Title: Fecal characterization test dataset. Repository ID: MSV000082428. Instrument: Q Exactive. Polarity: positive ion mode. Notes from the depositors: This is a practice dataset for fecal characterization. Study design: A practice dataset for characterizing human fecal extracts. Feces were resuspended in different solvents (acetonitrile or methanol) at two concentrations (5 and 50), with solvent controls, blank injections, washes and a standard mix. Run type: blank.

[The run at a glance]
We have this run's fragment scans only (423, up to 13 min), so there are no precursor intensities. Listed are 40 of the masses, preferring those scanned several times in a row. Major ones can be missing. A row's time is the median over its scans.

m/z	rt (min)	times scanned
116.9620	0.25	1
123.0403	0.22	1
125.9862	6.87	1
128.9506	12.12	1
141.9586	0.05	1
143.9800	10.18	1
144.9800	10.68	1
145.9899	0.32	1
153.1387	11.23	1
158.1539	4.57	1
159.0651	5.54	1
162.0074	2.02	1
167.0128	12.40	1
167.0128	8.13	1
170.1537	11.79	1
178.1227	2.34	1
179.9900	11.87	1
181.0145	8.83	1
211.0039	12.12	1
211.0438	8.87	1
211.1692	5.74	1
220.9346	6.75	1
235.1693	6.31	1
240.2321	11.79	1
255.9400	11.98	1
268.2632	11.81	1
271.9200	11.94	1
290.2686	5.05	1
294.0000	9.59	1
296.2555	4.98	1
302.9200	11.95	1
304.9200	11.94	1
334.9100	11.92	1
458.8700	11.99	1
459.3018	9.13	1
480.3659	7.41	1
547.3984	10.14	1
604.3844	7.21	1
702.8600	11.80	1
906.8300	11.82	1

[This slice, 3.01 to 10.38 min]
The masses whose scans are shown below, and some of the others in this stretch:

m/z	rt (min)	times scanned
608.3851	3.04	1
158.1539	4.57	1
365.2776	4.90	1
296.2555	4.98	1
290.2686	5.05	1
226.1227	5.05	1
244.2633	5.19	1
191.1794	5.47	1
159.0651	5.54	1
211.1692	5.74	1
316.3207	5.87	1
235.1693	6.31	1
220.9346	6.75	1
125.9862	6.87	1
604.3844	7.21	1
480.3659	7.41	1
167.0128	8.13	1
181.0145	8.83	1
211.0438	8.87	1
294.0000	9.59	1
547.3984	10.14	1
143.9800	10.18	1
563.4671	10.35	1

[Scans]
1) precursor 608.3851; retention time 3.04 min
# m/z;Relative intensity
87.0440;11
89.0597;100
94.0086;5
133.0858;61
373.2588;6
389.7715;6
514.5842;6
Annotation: Peaks explained: 133.0858 C6H13O3+, 89.0597 C4H9O2+, 87.0440 C4H7O2+. HO-PEG13-OH, OCCOCCOCCOCCOCCOCCOCCOCCOCCOCCOCCOCCOCCO; C26H54O14, [M+NH4]+. No standard was run. Class: Organooxygen compounds.
Ranked candidates for C26H54O14 [M+NH4]+: 0.95 HO-PEG13-OH, OCCOCCOCCOCCOCCOCCOCCOCCOCCOCCOCCOCCOCCO; 0.05 other

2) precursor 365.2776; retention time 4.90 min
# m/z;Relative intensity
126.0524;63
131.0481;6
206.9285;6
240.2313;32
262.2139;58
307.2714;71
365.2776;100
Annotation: Assigned ions: 307.2714 C17H36N2NaO+, 126.0524 C4H9NNaO2+. Lauramidopropyl betaine, CCCCCCCCCCCC(=O)NCCC[N+](C)(C)CC(=O)[O-] or a close isomer (C19H38N2O3, [M+Na]+). Class: Carboxylic acids and derivatives.

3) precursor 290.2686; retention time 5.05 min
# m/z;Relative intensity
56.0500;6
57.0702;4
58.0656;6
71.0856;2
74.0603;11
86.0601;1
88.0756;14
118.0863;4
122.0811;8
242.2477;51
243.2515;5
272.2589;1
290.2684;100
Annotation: Assigned ions: 242.2477 C15H32NO+, 122.0811 C4H12NO3+, 88.0756 C4H10NO+, 74.0603 C3H8NO+. Ion C16H36NO3+, likely [M+H]+ of C16H35NO3; structure open. Class: Organonitrogen compounds.
Ranked candidates for C16H35NO3 [M+H]+: 0.49 N,N-bis(2-hydroxyethyl)dodecan-1-amine oxide, CCCCCCCCCCCC[N+]([O-])(CCO)CCO; 0.51 other

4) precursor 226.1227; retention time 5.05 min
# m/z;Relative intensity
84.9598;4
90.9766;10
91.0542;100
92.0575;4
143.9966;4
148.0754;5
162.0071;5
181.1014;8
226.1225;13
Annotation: Peaks explained: 181.1014 C14H13+, 148.0754 C9H10NO+, 91.0542 C7H7+. The ion is C15H16NO+.

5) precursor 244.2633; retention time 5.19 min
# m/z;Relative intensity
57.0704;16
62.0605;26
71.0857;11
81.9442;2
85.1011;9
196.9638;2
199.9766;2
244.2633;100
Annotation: Fragment formulas: 85.1011 C6H13+, 71.0857 C5H11+, 62.0605 C2H8NO+, 57.0704 C4H9+. The ion is C15H34NO+.

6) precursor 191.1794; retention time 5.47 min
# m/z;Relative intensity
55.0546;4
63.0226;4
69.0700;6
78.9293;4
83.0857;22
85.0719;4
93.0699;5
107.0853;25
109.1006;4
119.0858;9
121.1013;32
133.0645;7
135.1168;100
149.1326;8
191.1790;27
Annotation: Fragments: 149.1326 C11H17+, 135.1168 C10H15+, 121.1013 C9H13+, 119.0858 C9H11+, 107.0853 C8H11+, 83.0857 C6H11+. The ion is C14H23+.

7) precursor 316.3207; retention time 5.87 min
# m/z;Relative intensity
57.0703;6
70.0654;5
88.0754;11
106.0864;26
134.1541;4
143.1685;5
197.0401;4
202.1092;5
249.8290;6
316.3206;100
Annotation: Ion C19H42NO2+, likely [M+H]+ of C19H41NO2; structure open.
Ranked candidates: 0.35 2-[2-hydroxyethyl(pentadecyl)amino]ethanol, CCCCCCCCCCCCCCCN(CCO)CCO as [M+H]+; 0.19 FA 19:0, CCCCCCCCCCCCCCCCCCC(=O)O as [M+NH4]+; 0.16 Methyl stearate, CCCCCCCCCCCCCCCCCC(=O)OC as [M+NH4]+; 0.30 other

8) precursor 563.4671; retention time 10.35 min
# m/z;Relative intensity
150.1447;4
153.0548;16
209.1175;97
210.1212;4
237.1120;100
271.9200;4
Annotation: Assigned ions: 237.1120 C13H17O4+, 209.1175 C12H17O3+, 153.0548 C8H9O3+. The ion is C35H63O5+.

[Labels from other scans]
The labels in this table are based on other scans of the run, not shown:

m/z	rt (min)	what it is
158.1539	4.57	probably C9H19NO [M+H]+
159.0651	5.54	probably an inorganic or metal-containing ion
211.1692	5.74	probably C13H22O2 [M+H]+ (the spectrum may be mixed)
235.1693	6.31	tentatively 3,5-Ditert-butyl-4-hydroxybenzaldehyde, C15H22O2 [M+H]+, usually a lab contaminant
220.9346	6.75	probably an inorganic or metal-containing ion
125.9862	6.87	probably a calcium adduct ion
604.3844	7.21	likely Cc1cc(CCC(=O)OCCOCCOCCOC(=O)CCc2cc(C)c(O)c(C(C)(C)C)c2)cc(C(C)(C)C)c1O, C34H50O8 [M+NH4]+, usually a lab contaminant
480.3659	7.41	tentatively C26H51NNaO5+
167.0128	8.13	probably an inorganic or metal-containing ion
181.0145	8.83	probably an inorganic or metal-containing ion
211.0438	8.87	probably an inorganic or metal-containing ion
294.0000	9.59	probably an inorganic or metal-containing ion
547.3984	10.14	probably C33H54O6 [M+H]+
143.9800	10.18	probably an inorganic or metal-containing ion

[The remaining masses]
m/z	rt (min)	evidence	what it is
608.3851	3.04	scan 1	HO-PEG13-OH, C26H54O14 [M+NH4]+, usually a lab contaminant
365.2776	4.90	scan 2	Lauramidopropyl betaine or an isomer, C19H38N2O3 [M+Na]+, usually a lab contaminant
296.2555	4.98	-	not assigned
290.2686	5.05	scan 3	probably C16H35NO3 [M+H]+
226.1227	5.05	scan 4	C15H16NO+
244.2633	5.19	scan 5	C15H34NO+
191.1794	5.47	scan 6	C14H23+
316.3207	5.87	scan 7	probably C19H41NO2 [M+H]+
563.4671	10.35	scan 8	C35H63O5+